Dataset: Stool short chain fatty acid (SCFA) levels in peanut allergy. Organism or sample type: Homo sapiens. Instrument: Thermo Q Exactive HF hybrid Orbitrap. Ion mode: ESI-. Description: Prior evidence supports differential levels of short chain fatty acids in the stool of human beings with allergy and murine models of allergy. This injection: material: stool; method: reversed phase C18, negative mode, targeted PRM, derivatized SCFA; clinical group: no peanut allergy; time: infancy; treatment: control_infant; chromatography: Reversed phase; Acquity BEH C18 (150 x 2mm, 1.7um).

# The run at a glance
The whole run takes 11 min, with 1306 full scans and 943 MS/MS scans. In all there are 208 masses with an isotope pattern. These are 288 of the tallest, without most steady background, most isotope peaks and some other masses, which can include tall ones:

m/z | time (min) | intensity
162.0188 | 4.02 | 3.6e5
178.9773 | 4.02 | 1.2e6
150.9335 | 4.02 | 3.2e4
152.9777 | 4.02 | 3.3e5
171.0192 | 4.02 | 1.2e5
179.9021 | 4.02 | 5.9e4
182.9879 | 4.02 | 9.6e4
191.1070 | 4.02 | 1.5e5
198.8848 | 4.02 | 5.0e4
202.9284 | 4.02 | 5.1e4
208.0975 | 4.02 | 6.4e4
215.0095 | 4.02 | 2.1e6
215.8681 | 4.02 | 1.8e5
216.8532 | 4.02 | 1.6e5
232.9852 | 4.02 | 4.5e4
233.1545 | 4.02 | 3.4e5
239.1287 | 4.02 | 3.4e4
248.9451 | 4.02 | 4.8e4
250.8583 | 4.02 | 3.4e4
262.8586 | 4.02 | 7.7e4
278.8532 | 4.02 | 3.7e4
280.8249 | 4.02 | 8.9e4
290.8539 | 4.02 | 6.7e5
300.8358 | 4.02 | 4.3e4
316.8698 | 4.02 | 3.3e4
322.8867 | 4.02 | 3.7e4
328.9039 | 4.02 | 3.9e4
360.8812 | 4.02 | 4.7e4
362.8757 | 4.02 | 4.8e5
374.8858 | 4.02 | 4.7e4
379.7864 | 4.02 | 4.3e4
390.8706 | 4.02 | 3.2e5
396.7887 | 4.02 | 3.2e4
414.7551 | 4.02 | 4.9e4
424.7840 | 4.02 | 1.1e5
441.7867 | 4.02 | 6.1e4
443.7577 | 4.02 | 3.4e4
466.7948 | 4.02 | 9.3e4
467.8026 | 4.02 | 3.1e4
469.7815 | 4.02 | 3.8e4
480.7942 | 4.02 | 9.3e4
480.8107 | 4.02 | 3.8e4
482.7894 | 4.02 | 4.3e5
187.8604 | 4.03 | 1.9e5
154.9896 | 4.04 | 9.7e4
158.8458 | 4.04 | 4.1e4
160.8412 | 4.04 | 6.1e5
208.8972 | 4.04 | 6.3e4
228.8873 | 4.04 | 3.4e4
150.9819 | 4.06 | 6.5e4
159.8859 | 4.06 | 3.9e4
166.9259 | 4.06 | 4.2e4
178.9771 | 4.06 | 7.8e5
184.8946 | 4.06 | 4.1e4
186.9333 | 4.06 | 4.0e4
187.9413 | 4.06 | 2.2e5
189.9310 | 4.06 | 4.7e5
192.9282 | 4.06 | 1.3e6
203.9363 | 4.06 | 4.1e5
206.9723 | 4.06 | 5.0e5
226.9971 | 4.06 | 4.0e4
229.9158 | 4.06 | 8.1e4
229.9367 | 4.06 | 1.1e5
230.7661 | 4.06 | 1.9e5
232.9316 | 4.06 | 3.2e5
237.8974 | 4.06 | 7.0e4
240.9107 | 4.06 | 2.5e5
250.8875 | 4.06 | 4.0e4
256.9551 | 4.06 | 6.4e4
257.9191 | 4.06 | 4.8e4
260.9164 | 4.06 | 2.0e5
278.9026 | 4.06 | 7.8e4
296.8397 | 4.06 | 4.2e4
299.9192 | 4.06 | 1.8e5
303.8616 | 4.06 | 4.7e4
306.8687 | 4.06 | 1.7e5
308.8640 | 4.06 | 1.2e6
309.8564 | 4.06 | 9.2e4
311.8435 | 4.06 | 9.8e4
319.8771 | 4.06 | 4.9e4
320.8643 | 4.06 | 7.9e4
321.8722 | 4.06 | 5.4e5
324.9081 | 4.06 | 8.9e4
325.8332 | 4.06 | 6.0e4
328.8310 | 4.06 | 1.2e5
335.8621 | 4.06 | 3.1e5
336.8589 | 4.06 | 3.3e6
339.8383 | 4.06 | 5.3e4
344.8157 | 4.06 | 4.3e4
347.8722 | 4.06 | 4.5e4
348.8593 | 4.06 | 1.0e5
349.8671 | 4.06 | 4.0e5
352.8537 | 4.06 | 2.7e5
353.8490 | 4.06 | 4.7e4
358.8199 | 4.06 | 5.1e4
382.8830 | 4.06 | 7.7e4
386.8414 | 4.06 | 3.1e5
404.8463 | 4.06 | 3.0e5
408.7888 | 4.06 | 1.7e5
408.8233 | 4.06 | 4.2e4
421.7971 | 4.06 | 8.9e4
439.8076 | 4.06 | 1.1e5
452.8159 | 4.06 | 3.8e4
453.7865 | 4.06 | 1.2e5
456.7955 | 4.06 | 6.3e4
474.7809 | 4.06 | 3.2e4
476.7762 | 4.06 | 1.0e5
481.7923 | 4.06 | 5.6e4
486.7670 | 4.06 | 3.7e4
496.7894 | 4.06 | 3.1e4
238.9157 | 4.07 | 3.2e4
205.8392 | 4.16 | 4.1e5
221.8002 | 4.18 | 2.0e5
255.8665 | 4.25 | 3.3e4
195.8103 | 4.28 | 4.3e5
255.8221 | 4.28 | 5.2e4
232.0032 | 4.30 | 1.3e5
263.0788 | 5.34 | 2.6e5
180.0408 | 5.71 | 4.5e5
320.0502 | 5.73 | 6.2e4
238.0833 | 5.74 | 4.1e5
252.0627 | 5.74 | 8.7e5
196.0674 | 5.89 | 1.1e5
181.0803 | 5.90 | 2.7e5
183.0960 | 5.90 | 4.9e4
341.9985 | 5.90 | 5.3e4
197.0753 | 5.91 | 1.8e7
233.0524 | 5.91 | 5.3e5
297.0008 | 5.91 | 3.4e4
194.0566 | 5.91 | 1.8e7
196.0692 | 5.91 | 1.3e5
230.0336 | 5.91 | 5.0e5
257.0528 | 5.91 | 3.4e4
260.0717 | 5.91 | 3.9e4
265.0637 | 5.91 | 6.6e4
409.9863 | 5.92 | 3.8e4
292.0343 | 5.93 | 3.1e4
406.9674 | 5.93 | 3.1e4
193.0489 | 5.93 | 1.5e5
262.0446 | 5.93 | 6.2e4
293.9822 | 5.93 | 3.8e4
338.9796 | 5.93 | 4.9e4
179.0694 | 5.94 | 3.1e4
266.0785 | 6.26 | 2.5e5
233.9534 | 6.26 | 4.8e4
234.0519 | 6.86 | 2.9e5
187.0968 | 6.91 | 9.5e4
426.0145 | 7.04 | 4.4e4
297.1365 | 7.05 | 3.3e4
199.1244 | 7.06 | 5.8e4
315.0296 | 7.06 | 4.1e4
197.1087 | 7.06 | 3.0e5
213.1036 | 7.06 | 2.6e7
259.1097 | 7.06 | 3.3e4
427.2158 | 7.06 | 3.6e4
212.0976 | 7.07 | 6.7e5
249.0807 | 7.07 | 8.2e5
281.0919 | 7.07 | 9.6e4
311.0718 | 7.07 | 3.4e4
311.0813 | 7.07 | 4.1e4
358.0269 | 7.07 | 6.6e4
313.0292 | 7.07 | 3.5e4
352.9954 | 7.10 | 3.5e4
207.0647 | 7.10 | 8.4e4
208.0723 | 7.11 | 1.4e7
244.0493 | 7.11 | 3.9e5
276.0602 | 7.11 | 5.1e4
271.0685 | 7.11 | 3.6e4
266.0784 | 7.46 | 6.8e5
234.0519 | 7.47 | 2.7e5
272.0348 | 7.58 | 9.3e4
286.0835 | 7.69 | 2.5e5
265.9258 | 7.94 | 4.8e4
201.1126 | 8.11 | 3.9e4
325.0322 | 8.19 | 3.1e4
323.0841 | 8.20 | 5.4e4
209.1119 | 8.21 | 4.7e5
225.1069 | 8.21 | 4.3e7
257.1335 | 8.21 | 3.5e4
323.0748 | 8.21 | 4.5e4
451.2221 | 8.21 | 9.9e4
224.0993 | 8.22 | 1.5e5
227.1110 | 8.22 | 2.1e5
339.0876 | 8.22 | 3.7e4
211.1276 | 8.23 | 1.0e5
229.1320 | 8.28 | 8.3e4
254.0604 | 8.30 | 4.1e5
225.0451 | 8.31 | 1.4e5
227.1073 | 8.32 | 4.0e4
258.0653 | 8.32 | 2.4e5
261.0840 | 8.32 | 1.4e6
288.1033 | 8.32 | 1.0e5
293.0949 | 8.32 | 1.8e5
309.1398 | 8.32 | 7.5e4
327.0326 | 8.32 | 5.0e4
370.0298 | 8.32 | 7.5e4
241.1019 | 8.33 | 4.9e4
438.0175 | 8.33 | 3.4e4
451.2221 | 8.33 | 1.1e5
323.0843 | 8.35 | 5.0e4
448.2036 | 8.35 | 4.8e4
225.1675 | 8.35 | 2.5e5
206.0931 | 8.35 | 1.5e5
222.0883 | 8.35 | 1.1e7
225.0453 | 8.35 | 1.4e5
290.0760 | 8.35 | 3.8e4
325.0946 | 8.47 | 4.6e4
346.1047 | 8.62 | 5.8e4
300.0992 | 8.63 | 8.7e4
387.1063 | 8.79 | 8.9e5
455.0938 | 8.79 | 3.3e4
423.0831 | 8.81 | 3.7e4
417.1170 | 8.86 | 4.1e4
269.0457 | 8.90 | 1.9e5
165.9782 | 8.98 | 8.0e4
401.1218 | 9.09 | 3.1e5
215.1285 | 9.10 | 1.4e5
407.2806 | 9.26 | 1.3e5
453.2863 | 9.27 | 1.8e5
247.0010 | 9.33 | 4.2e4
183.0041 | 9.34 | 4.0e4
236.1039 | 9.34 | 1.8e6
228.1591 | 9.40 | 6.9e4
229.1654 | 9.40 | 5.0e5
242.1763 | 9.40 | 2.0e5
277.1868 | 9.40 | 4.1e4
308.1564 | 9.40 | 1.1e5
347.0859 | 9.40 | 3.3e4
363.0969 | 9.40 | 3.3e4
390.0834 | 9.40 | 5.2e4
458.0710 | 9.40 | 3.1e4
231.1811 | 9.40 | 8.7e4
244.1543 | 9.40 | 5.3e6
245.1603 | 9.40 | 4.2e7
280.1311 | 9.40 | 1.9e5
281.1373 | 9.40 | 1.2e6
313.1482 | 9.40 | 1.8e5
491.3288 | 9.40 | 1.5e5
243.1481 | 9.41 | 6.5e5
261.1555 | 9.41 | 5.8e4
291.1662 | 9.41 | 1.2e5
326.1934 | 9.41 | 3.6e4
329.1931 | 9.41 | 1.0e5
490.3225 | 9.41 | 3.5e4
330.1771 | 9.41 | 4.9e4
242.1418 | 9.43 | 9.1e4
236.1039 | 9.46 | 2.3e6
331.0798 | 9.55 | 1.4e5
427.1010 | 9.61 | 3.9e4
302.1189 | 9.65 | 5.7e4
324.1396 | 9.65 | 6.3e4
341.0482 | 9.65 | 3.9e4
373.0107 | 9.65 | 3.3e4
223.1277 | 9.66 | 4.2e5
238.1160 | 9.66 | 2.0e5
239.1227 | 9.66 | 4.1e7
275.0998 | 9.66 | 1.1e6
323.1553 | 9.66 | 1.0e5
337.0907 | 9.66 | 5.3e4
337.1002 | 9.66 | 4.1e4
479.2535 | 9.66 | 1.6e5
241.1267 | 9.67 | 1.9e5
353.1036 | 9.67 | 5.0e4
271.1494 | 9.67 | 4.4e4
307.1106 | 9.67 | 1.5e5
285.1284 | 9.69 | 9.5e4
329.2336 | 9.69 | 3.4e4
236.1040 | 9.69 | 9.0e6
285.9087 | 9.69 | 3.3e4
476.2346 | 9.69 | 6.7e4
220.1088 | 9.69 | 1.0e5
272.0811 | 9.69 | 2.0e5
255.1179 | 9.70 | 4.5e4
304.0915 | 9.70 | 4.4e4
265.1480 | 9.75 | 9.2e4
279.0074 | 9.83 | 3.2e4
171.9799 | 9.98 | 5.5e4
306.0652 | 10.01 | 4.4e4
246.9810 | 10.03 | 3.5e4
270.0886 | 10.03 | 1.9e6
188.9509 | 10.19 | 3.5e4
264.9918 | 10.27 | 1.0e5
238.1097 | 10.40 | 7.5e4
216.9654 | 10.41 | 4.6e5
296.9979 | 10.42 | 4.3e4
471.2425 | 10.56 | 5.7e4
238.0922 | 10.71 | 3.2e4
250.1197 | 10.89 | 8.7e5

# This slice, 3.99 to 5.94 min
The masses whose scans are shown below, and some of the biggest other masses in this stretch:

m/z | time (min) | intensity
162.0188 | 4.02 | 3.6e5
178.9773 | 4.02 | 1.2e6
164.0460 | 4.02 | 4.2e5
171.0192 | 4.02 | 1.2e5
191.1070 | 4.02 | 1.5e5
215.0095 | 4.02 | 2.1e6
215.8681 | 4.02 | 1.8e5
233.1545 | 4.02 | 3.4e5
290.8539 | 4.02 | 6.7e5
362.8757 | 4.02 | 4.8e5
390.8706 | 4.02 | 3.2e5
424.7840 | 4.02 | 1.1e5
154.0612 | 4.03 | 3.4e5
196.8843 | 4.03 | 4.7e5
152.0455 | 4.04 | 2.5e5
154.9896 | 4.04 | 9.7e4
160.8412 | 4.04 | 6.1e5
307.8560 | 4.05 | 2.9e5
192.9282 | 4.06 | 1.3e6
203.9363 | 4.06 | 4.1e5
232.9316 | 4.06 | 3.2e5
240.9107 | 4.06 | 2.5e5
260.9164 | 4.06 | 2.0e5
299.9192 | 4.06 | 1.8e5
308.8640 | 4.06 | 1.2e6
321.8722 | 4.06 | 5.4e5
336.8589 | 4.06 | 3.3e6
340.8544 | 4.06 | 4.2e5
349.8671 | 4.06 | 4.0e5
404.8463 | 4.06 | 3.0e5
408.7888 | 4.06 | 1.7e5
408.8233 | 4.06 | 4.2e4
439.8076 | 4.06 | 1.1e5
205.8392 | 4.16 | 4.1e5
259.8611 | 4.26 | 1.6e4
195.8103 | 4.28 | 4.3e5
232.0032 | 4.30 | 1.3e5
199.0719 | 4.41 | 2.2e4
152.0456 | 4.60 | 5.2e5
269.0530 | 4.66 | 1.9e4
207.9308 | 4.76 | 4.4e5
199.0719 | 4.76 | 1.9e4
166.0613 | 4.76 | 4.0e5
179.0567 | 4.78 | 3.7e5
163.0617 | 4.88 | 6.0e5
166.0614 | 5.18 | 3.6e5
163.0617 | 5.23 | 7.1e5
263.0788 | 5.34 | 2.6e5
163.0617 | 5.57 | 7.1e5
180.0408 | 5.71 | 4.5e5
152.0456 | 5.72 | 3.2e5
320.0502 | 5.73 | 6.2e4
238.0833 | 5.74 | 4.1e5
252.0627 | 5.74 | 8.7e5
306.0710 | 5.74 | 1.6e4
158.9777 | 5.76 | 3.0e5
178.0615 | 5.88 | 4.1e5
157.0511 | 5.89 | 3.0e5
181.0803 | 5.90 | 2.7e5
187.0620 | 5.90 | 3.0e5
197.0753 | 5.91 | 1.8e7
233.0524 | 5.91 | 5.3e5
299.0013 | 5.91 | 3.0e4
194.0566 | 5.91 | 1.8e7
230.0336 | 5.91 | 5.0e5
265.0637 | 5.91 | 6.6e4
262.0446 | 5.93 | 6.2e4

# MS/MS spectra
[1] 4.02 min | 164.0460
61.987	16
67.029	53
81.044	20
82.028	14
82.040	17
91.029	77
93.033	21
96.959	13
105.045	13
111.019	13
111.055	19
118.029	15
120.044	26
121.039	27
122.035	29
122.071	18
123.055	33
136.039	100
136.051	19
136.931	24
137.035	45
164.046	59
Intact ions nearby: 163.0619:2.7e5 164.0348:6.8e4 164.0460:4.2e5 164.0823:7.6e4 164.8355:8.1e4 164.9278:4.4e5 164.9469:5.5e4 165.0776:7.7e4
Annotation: Tentative composition C7H6N3O2-.
Peak formulas, by exact mass: 67.029: C3H3N2- (C4H3NO2 lost); 82.040: C3H4N3- (C4H2O2 lost); 91.029: C5H3N2- (C2H3NO2 lost); 105.045: C6H5N2- (CHNO2 lost); 111.019: C4H3N2O2- (C3H3N lost); 121.039: C6H5N2O- (HNCO lost); 122.035: C5H4N3O- (C2H2O lost); 136.051: C6H6N3O- (CO lost); 137.035: C6H5N2O2- (HCN lost); 164.046: C7H6N3O2- (precursor)

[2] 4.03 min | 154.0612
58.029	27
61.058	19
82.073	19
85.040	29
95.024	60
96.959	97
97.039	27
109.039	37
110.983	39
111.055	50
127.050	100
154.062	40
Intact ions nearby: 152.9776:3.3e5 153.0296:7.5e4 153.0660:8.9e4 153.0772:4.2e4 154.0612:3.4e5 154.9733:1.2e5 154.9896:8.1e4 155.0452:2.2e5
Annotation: Mass differences fit HCN to 127.050, HNCO to 111.055, CH3NO to 109.039. Formula: undetermined. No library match.

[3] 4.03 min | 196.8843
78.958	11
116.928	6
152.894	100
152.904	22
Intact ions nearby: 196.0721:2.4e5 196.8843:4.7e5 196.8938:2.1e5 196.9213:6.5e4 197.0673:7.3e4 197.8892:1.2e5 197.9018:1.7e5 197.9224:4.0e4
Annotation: Likely inorganic or metal-containing ion.

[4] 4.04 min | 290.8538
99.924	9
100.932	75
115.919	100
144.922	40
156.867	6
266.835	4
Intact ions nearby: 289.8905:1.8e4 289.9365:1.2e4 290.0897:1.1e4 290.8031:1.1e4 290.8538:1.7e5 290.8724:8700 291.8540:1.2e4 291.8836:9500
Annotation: Likely inorganic or metal-containing ion.

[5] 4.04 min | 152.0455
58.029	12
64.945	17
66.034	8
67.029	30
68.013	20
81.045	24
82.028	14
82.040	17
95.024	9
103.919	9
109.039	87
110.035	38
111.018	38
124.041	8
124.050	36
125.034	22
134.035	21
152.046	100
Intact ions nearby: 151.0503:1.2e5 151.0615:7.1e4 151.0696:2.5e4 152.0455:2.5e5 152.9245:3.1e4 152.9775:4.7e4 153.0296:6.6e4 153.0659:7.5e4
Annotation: Mass differences fit HCN to 125.034, CO to 124.050, C2H2O to 110.035, HNCO to 109.039. Formula: undetermined. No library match.

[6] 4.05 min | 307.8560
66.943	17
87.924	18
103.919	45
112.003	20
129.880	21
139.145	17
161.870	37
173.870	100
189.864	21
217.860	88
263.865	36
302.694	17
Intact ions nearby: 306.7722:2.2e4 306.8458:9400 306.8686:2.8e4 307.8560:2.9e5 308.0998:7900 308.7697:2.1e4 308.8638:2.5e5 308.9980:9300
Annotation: Likely inorganic or metal-containing ion.

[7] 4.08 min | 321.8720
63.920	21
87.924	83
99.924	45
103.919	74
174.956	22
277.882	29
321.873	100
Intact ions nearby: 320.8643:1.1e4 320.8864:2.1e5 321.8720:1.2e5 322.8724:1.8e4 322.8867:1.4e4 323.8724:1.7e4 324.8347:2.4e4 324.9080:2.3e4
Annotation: Likely inorganic or metal-containing ion.

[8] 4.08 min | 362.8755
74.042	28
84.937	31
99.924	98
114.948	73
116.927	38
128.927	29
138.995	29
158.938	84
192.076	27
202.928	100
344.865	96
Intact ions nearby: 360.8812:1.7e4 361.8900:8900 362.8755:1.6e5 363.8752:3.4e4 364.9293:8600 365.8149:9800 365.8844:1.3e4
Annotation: Likely inorganic or metal-containing ion.

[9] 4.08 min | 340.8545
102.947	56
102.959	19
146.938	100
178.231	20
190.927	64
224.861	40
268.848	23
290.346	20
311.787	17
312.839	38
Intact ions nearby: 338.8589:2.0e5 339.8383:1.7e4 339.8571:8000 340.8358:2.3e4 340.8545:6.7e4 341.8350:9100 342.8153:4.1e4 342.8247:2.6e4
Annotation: Likely inorganic or metal-containing ion.

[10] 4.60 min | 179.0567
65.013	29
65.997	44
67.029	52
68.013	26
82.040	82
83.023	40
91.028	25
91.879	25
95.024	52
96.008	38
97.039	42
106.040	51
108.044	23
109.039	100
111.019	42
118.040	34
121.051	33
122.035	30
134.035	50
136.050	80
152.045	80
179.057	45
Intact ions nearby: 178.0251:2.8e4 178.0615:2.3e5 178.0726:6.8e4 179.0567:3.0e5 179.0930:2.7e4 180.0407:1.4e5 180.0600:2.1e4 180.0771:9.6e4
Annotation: Mass differences fit HCN to 152.045, HNCO to 136.050, CH3NO to 134.035. Formula: undetermined. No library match.

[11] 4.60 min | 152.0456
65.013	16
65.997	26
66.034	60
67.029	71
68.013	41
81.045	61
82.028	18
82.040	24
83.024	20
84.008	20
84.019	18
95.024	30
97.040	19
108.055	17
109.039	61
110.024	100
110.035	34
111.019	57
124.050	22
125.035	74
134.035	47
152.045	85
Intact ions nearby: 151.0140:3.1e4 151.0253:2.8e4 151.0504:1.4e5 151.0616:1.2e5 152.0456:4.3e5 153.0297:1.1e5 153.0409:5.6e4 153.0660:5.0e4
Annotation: Tentative composition C6H6N3O2-.
Peak formulas, by exact mass: 65.013: C3HN2- (C3H5NO2 lost); 65.997: C3NO- (C3H6N2O lost); 66.034: C4H4N- (C2H2N2O2 lost); 81.045: C4H5N2- (C2HNO2 lost); 82.040: C3H4N3- (C3H2O2 lost); 83.024: C3H3N2O- (C3H3NO lost); 84.008: C3H2NO2- (C3H4N2 lost); 95.024: C4H3N2O- (C2H3NO lost); 97.040: C4H5N2O- (C2HNO lost); 109.039: C5H5N2O- (HNCO lost); 110.024: C5H4NO2- (CH2N2 lost); 110.035: C4H4N3O- (C2H2O lost); 111.019: C4H3N2O2- (C2H3N lost); 124.050: C5H6N3O- (CO lost); 125.035: C5H5N2O2- (HCN lost); 134.035: C6H4N3O- (H2O lost); 152.045: C6H6N3O2- (precursor)

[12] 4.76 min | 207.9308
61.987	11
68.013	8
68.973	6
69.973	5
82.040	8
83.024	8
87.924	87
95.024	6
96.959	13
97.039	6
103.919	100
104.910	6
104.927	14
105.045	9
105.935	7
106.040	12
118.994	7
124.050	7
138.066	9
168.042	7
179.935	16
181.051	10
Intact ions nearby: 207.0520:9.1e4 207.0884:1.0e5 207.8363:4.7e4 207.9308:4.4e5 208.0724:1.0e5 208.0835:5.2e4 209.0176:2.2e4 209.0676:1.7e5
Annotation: Likely inorganic or metal-containing ion.

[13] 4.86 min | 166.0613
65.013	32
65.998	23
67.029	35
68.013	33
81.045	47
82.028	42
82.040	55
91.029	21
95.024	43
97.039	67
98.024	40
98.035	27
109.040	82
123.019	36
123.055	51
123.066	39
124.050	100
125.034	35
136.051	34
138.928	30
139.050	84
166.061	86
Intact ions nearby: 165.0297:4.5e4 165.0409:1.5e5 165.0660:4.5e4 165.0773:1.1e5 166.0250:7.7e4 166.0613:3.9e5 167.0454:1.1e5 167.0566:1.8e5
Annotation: Mass differences fit HCN to 139.050, CH2O to 136.051, C2H2O to 124.050, HNCO to 123.055. By mass alone: 139.050 C6H7N2O2-, 136.051 C6H6N3O-, 123.019 C5H3N2O2-. Formula: undetermined. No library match.

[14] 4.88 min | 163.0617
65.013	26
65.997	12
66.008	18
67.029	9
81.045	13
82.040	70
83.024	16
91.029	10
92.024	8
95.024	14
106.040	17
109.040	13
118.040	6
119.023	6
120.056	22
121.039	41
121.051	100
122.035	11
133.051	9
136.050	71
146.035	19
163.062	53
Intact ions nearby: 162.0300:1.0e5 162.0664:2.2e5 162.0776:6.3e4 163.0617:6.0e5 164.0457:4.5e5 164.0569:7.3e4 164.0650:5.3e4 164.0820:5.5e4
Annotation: Tentative composition C7H7N4O-. This spectrum alone may not be enough to confirm it.
Peak formulas, by exact mass: 65.997: C3NO- (C4H7N3 lost); 67.029: C3H3N2- (C4H4N2O lost); 81.045: C4H5N2- (C3H2N2O lost); 82.040: C3H4N3- (C4H3NO lost); 91.029: C5H3N2- (C2H4N2O lost); 92.024: C4H2N3- (C3H5NO lost); 106.040: C5H4N3- (C2H3NO lost); 109.040: C5H5N2O- (C2H2N2 lost); 118.040: C6H4N3- (CH3NO lost); 120.056: C6H6N3- (HNCO lost); 121.039: C6H5N2O- (CH2N2 lost); 121.051: C5H5N4- (C2H2O lost); 122.035: C5H4N3O- (C2H3N lost); 133.051: C6H5N4- (CH2O lost); 136.050: C6H6N3O- (HCN lost); 146.035: C7H4N3O- (NH3 lost); 163.062: C7H7N4O- (precursor)

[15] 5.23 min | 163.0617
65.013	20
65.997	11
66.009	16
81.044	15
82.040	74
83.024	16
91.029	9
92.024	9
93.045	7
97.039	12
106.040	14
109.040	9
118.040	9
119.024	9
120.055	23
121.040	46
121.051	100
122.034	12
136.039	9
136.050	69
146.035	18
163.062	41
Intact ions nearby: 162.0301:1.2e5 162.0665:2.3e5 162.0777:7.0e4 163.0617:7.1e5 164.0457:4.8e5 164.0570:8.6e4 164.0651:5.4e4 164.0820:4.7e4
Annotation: Tentative composition C7H7N4O-. This spectrum alone may not be enough to confirm it.
Peak formulas, by exact mass: 65.013: C3HN2- (C4H6N2O lost); 65.997: C3NO- (C4H7N3 lost); 82.040: C3H4N3- (C4H3NO lost); 93.045: C5H5N2- (C2H2N2O lost); 106.040: C5H4N3- (C2H3NO lost); 109.040: C5H5N2O- (C2H2N2 lost); 118.040: C6H4N3- (CH3NO lost); 120.055: C6H6N3- (HNCO lost); 121.040: C6H5N2O- (CH2N2 lost); 121.051: C5H5N4- (C2H2O lost); 136.050: C6H6N3O- (HCN lost); 146.035: C7H4N3O- (NH3 lost); 163.062: C7H7N4O- (precursor)

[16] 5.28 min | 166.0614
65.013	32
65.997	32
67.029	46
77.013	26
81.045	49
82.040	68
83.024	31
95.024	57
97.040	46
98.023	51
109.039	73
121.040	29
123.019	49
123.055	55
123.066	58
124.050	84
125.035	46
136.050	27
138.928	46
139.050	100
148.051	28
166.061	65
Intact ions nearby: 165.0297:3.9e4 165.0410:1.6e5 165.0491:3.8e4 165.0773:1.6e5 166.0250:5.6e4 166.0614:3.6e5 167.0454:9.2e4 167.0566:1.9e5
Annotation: Mass differences fit HCN to 139.050, C2H2O to 124.050, HNCO to 123.055, CH3NO to 121.040. By mass alone: 123.019 C5H3N2O2-. Formula: undetermined. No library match.

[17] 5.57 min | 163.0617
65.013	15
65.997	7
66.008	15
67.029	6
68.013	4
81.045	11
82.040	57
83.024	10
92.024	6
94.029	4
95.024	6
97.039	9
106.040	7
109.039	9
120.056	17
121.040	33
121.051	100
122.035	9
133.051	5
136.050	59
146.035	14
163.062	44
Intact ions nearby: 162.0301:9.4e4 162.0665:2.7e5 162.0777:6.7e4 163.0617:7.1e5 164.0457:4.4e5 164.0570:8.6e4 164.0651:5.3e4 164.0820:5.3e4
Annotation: Tentative composition C7H7N4O-. This spectrum alone may not be enough to confirm it.
Peak formulas, by exact mass: 65.013: C3HN2- (C4H6N2O lost); 65.997: C3NO- (C4H7N3 lost); 67.029: C3H3N2- (C4H4N2O lost); 81.045: C4H5N2- (C3H2N2O lost); 82.040: C3H4N3- (C4H3NO lost); 83.024: C3H3N2O- (C4H4N2 lost); 92.024: C4H2N3- (C3H5NO lost); 94.029: C5H4NO- (C2H3N3 lost); 95.024: C4H3N2O- (C3H4N2 lost); 97.039: C4H5N2O- (C3H2N2 lost); 106.040: C5H4N3- (C2H3NO lost); 120.056: C6H6N3- (HNCO lost); 121.040: C6H5N2O- (CH2N2 lost); 121.051: C5H5N4- (C2H2O lost); 122.035: C5H4N3O- (C2H3N lost); 133.051: C6H5N4- (CH2O lost); 136.050: C6H6N3O- (HCN lost); 146.035: C7H4N3O- (NH3 lost); 163.062: C7H7N4O- (precursor)

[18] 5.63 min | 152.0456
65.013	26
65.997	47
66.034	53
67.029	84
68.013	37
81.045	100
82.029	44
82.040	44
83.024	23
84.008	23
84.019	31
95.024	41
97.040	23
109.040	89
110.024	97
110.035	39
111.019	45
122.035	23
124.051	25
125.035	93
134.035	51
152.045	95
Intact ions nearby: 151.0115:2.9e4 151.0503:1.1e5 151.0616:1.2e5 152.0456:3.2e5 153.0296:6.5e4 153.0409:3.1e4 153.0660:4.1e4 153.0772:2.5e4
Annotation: Tentative composition C6H6N3O2-.
Peak formulas, by exact mass: 65.013: C3HN2- (C3H5NO2 lost); 65.997: C3NO- (C3H6N2O lost); 66.034: C4H4N- (C2H2N2O2 lost); 67.029: C3H3N2- (C3H3NO2 lost); 68.013: C3H2NO- (C3H4N2O lost); 81.045: C4H5N2- (C2HNO2 lost); 82.029: C4H4NO- (C2H2N2O lost); 82.040: C3H4N3- (C3H2O2 lost); 83.024: C3H3N2O- (C3H3NO lost); 84.008: C3H2NO2- (C3H4N2 lost); 95.024: C4H3N2O- (C2H3NO lost); 97.040: C4H5N2O- (C2HNO lost); 109.040: C5H5N2O- (HNCO lost); 110.024: C5H4NO2- (CH2N2 lost); 110.035: C4H4N3O- (C2H2O lost); 111.019: C4H3N2O2- (C2H3N lost); 122.035: C5H4N3O- (CH2O lost); 124.051: C5H6N3O- (CO lost); 125.035: C5H5N2O2- (HCN lost); 134.035: C6H4N3O- (H2O lost); 152.045: C6H6N3O2- (precursor)

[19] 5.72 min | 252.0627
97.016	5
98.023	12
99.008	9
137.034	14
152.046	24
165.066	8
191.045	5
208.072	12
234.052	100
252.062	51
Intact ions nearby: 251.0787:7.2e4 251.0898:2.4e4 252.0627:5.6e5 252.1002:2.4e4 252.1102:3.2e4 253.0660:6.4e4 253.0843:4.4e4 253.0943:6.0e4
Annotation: Ion C10H10N3O5-, likely [M-H]- of C10H11N3O5; structure open.
Peak formulas, by exact mass: 98.023: C4H4NO2-; 99.008: C4H3O3-; 137.034: C6H5N2O2-; 152.046: C6H6N3O2-; 165.066: C8H9N2O2- (C2HNO3 lost); 191.045: C9H7N2O3- (CH3NO2 lost); 208.072: C9H10N3O3- (CO2 lost); 234.052: C10H8N3O4- (H2O lost); 252.062: C10H10N3O5- (precursor)
Chance of each structure for C10H11N3O5 [M-H]-: 4-[2-(4-nitrophenyl)hydrazinyl]-4-oxobutanoic acid, O=C(O)CCC(=O)NNc1ccc([N+](=O)[O-])cc1 (in silico), p=20%; O=C(O)CCC(=O)NNc1cccc([N+](=O)[O-])c1 (in silico), p=3%; not listed, p=77%

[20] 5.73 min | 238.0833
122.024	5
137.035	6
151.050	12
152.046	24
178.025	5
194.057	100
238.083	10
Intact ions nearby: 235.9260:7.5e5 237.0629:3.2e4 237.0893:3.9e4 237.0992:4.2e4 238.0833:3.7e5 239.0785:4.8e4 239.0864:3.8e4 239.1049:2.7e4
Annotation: Tentative composition C10H12N3O4-.
Peak formulas, by exact mass: 122.024: C6H4NO2-; 137.035: C6H5N2O2-; 151.050: C7H7N2O2- (C3H5NO2 lost); 152.046: C6H6N3O2- (C4H6O2 lost); 178.025: C7H4N3O3- (C3H8O lost); 194.057: C8H8N3O3- (C2H4O lost); 238.083: C10H12N3O4- (precursor)

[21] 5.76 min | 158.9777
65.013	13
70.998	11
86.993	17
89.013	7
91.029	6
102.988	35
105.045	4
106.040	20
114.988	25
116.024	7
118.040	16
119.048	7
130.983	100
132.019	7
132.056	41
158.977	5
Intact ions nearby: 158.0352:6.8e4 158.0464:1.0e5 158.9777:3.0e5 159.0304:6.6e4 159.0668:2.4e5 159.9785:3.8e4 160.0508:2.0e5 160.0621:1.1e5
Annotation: Reads as magnesium adduct ion (MgC2N4O2Na-). The spectrum may be mixed.

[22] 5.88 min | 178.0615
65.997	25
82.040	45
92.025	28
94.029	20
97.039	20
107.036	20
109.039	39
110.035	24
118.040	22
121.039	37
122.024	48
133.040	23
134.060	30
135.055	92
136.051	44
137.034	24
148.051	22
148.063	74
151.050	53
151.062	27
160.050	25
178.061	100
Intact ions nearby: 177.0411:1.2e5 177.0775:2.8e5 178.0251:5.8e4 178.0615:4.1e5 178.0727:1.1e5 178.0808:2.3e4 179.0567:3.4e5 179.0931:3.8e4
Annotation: Tentative composition C8H8N3O2-. This spectrum alone may not be enough to confirm it.
Peak formulas, by exact mass: 82.040: C3H4N3- (C5H4O2 lost); 92.025: C4H2N3- (C4H6O2 lost); 94.029: C5H4NO- (C3H4N2O lost); 97.039: C4H5N2O- (C4H3NO lost); 109.039: C5H5N2O- (C3H3NO lost); 110.035: C4H4N3O- (C4H4O lost); 118.040: C6H4N3- (C2H4O2 lost); 122.024: C6H4NO2- (C2H4N2 lost); 133.040: C7H5N2O- (CH3NO lost); 135.055: C7H7N2O- (HNCO lost); 136.051: C6H6N3O- (C2H2O lost); 137.034: C6H5N2O2- (C2H3N lost); 148.051: C7H6N3O- (CH2O lost); 151.050: C7H7N2O2- (HCN lost); 178.061: C8H8N3O2- (precursor)

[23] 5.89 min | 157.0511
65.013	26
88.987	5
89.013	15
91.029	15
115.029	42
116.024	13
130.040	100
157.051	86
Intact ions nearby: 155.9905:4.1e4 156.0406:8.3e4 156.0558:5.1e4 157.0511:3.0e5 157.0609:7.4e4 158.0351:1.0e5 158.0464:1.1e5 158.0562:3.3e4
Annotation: Ion C8H5N4-, likely [M-H]- of C8H6N4; structure open.
Peak formulas, by exact mass: 91.029: C5H3N2- (C3H2N2 lost); 130.040: C7H4N3- (HCN lost); 157.051: C8H5N4- (precursor)

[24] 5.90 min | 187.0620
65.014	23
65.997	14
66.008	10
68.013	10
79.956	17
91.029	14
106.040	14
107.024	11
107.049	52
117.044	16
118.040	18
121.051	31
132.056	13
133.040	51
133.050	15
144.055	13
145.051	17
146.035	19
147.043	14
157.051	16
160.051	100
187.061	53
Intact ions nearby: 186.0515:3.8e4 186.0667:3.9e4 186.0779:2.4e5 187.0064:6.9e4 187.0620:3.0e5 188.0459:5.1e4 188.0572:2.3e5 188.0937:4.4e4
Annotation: Mass differences fit HCN to 160.051, CH2O to 157.051, C2H2O to 145.051, HNCO to 144.055. By mass alone: 160.051 C8H6N3O-, 145.051 C6H9O4-, 133.050 C5H9O4-. Formula: undetermined. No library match.

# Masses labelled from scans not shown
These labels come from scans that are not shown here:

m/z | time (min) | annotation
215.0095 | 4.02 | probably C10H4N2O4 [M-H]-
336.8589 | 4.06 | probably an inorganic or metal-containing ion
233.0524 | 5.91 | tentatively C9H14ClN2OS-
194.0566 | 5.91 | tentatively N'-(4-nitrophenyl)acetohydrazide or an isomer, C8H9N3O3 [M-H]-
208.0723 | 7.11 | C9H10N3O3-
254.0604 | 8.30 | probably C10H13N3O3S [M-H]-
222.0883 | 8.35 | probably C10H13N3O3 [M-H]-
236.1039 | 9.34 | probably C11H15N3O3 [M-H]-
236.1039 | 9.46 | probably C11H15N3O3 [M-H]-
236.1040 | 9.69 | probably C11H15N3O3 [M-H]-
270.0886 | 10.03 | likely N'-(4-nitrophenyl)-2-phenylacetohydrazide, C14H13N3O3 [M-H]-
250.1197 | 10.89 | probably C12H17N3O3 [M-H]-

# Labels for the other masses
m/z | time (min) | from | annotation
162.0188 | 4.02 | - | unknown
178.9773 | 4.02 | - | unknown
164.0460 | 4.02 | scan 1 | tentatively C7H6N3O2-
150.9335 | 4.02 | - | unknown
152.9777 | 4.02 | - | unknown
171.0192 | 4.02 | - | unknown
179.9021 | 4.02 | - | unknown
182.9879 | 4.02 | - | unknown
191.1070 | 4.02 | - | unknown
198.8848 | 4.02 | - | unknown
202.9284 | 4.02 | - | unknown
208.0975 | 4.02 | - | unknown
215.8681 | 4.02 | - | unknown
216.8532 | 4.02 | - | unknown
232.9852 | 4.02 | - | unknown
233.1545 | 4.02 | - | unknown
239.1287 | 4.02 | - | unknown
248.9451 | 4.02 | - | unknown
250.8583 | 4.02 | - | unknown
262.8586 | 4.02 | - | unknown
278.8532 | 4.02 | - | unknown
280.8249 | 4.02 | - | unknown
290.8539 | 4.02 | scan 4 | probably an inorganic or metal-containing ion
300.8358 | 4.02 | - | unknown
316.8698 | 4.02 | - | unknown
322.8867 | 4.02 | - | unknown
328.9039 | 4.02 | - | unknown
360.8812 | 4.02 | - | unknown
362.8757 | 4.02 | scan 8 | probably an inorganic or metal-containing ion
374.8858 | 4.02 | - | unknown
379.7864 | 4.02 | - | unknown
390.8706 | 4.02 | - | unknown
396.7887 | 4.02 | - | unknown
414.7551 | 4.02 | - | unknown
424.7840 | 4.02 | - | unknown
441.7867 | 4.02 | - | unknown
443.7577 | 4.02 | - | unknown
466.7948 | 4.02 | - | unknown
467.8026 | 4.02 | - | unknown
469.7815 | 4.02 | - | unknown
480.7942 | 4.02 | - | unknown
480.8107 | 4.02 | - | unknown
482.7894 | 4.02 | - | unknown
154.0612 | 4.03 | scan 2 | unknown
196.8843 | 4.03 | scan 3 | probably an inorganic or metal-containing ion
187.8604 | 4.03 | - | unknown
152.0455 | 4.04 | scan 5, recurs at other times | unknown (perhaps background, or a peak's tail)
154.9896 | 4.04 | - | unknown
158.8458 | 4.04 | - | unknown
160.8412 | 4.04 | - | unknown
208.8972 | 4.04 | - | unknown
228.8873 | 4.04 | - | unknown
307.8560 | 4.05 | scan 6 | probably an inorganic or metal-containing ion
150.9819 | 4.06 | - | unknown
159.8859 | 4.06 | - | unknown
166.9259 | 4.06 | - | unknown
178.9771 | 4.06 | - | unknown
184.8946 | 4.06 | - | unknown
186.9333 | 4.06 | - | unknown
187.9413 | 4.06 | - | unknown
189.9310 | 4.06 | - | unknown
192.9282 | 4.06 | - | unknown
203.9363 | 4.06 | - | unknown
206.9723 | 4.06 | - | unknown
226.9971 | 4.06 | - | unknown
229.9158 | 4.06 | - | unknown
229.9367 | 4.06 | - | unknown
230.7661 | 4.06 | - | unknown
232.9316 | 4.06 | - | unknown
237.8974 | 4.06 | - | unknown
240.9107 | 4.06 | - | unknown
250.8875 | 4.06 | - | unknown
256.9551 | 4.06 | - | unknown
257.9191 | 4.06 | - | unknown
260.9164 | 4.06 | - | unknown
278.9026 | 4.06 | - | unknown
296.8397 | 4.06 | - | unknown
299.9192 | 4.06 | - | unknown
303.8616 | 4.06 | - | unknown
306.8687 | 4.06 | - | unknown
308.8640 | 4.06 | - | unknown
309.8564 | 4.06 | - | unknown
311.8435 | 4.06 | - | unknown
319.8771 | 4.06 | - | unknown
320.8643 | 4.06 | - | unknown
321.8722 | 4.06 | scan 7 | probably an inorganic or metal-containing ion
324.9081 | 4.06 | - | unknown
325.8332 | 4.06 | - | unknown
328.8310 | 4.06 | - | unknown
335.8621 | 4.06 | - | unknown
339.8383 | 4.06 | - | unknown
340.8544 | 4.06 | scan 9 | probably an inorganic or metal-containing ion
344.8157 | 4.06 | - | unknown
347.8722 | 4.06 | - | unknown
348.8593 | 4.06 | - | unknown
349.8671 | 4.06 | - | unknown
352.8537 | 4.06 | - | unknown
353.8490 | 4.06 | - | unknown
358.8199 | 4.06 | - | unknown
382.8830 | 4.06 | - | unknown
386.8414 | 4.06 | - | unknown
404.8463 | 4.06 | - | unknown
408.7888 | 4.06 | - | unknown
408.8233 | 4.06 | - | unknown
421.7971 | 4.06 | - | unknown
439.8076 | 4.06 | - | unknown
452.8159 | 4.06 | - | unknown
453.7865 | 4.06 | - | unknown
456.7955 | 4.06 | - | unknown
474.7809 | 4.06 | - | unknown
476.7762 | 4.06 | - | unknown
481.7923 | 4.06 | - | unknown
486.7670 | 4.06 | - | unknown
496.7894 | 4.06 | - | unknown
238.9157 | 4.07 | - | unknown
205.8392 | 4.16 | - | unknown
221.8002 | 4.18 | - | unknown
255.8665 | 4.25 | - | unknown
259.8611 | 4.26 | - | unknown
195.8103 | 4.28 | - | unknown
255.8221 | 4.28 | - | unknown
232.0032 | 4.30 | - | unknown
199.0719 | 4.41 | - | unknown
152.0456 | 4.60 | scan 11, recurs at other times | tentatively C6H6N3O2- (perhaps background, or a peak's tail)
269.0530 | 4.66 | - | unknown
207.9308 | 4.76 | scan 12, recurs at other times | probably an inorganic or metal-containing ion (perhaps background, or a peak's tail)
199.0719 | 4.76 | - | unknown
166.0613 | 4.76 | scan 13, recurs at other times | unknown (perhaps background, or a peak's tail)
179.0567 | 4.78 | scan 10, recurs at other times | unknown (perhaps background, or a peak's tail)
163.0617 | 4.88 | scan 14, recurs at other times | tentatively C7H7N4O- (perhaps background, or a peak's tail)
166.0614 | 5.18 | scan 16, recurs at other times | unknown (perhaps background, or a peak's tail)
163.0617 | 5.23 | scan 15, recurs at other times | tentatively C7H7N4O- (perhaps background, or a peak's tail)
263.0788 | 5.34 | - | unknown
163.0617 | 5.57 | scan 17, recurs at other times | tentatively C7H7N4O- (perhaps background, or a peak's tail)
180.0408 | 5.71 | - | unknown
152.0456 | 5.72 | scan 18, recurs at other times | tentatively C6H6N3O2- (perhaps background, or a peak's tail)
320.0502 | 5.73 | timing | probably [M-H+HCOONa]- of the molecule that gives 252.0627 (C10H11N3O5)
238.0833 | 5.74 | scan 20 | tentatively C10H12N3O4-
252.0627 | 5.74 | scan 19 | probably C10H11N3O5 [M-H]-
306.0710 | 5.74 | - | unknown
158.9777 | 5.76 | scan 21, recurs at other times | probably a magnesium adduct ion (perhaps background, or a peak's tail)
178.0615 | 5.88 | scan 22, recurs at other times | tentatively C8H8N3O2- (perhaps background, or a peak's tail)
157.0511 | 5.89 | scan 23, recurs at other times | probably C8H6N4 [M-H]- (perhaps background, or a peak's tail)
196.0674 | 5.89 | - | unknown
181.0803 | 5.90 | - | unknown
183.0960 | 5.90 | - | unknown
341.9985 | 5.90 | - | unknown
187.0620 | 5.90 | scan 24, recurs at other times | unknown (perhaps background, or a peak's tail)
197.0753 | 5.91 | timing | probably [M-H]- of the molecule that gives 233.0524 (tentatively C9H14N2OS)
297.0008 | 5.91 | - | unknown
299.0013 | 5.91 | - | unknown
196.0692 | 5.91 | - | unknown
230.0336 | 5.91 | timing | probably [M+Cl]- of the molecule that gives 194.0566 (tentatively N'-(4-nitrophenyl)acetohydrazide or an isomer)
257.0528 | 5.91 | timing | probably [M+NO3]- of the molecule that gives 194.0566 (tentatively N'-(4-nitrophenyl)acetohydrazide or an isomer)
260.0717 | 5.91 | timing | probably [M+NO3]- of the molecule that gives 233.0524 (tentatively C9H14N2OS)
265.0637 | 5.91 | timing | probably [M-H+HCOONa]- of the molecule that gives 233.0524 (tentatively C9H14N2OS)
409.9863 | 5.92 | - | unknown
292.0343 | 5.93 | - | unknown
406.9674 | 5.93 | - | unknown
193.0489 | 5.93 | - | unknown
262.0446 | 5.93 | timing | probably [M-H+HCOONa]- of the molecule that gives 194.0566 (tentatively N'-(4-nitrophenyl)acetohydrazide or an isomer)
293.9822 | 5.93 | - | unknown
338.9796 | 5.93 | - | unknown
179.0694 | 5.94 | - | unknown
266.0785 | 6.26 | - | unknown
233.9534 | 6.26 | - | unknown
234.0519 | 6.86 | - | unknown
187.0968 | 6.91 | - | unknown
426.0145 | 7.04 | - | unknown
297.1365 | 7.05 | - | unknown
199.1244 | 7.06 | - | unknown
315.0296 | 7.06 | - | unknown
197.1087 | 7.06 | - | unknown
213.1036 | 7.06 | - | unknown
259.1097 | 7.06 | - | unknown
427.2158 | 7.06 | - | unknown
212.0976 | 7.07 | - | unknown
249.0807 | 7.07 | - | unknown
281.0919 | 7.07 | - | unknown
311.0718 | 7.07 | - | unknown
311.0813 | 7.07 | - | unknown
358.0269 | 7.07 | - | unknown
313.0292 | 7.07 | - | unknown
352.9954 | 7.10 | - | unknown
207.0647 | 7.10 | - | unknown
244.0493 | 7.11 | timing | probably [M+Cl]- of the molecule that gives 208.0723 (C9H11N3O3)
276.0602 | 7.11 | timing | probably [M-H+HCOONa]- of the molecule that gives 208.0723 (C9H11N3O3)
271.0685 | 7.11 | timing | probably [M+NO3]- of the molecule that gives 208.0723 (C9H11N3O3)
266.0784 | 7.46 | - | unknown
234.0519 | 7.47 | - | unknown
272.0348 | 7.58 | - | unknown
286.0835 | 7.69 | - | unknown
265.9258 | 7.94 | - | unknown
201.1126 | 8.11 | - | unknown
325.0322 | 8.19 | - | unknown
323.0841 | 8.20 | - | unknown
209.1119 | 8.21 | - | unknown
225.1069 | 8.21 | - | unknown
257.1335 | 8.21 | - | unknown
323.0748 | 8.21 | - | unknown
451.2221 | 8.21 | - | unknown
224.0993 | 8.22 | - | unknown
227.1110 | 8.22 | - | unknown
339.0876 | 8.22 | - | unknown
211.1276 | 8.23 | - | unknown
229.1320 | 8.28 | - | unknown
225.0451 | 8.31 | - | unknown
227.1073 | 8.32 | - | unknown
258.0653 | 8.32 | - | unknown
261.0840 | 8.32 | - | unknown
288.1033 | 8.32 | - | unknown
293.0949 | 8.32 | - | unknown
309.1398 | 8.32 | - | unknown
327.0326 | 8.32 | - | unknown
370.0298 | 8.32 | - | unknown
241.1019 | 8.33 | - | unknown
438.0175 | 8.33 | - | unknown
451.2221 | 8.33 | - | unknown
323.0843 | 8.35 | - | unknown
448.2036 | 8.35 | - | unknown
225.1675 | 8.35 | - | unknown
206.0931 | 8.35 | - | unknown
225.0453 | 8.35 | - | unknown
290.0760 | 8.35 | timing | probably [M-H+HCOONa]- of the molecule that gives 222.0883 (C10H13N3O3)
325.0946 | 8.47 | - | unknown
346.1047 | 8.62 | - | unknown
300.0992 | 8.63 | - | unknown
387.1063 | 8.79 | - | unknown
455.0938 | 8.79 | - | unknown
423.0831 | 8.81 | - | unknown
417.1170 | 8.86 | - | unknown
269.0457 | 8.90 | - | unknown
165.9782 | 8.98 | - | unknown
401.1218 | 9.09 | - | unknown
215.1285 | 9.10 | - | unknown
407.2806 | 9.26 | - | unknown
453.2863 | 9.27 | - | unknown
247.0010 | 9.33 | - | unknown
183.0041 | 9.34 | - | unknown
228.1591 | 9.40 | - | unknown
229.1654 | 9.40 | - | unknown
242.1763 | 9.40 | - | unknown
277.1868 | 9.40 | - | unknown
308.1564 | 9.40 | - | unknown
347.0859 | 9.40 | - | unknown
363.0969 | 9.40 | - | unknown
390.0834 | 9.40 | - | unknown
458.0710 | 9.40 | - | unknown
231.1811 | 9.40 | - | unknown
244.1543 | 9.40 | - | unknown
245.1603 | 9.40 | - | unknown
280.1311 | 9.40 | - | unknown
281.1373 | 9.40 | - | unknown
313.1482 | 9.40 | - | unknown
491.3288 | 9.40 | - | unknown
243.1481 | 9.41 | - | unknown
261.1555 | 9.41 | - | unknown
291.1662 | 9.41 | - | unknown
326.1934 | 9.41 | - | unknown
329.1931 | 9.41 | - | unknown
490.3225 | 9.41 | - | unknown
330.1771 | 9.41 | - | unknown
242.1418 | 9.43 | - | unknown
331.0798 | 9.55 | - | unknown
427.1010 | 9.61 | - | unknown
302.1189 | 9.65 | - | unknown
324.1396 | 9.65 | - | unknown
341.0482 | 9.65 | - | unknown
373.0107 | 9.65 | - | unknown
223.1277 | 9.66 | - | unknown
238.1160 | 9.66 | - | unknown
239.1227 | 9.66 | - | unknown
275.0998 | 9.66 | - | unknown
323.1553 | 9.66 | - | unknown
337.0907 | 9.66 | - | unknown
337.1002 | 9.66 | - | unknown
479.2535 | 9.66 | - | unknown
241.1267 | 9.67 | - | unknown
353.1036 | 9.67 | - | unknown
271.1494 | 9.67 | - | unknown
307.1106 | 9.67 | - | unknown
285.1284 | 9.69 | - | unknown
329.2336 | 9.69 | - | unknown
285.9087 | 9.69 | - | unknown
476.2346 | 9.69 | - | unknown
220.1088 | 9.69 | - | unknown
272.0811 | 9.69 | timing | probably [M+Cl]- of the molecule that gives 236.1040 (C11H15N3O3)
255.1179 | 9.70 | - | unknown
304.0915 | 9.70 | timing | probably [M-H+HCOONa]- of the molecule that gives 236.1040 (C11H15N3O3)
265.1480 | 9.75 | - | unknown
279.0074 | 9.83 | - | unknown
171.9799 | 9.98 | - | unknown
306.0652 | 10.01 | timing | probably [M+Cl]- of the molecule that gives 270.0886 (likely N'-(4-nitrophenyl)-2-phenylacetohydrazide)
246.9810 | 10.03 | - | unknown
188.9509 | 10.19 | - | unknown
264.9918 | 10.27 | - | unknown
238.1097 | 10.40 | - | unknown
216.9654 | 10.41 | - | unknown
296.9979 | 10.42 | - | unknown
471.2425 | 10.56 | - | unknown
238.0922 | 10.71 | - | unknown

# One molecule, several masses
- At 5.74 min, 2 masses probably come from one molecule, C10H11N3O5: 252.0627 [M-H]- and 320.0502 [M-H+HCOONa]-.
- At 5.91 min, 4 masses probably come from one molecule, C9H14N2OS: 233.0524 [M+Cl]-, 197.0753 [M-H]-, 260.0717 [M+NO3]- and 265.0637 [M-H+HCOONa]-.
- At 5.91 min, 4 masses probably come from one molecule, tentatively N'-(4-nitrophenyl)acetohydrazide or an isomer (C8H9N3O3): 194.0566 [M-H]-, 230.0336 [M+Cl]-, 257.0528 [M+NO3]- and 262.0446 [M-H+HCOONa]-.
- At 7.11 min, 4 masses probably come from one molecule, C9H11N3O3: 208.0723 [M-H]-, 244.0493 [M+Cl]-, 271.0685 [M+NO3]- and 276.0602 [M-H+HCOONa]-.
- At 8.35 min, 2 masses probably come from one molecule, C10H13N3O3: 222.0883 [M-H]- and 290.0760 [M-H+HCOONa]-.
- At 9.69 min, 3 masses probably come from one molecule, C11H15N3O3: 236.1040 [M-H]-, 272.0811 [M+Cl]- and 304.0915 [M-H+HCOONa]-.
- At 10.03 min, 2 masses probably come from one molecule, likely N'-(4-nitrophenyl)-2-phenylacetohydrazide (C14H13N3O3): 270.0886 [M-H]- and 306.0652 [M+Cl]-.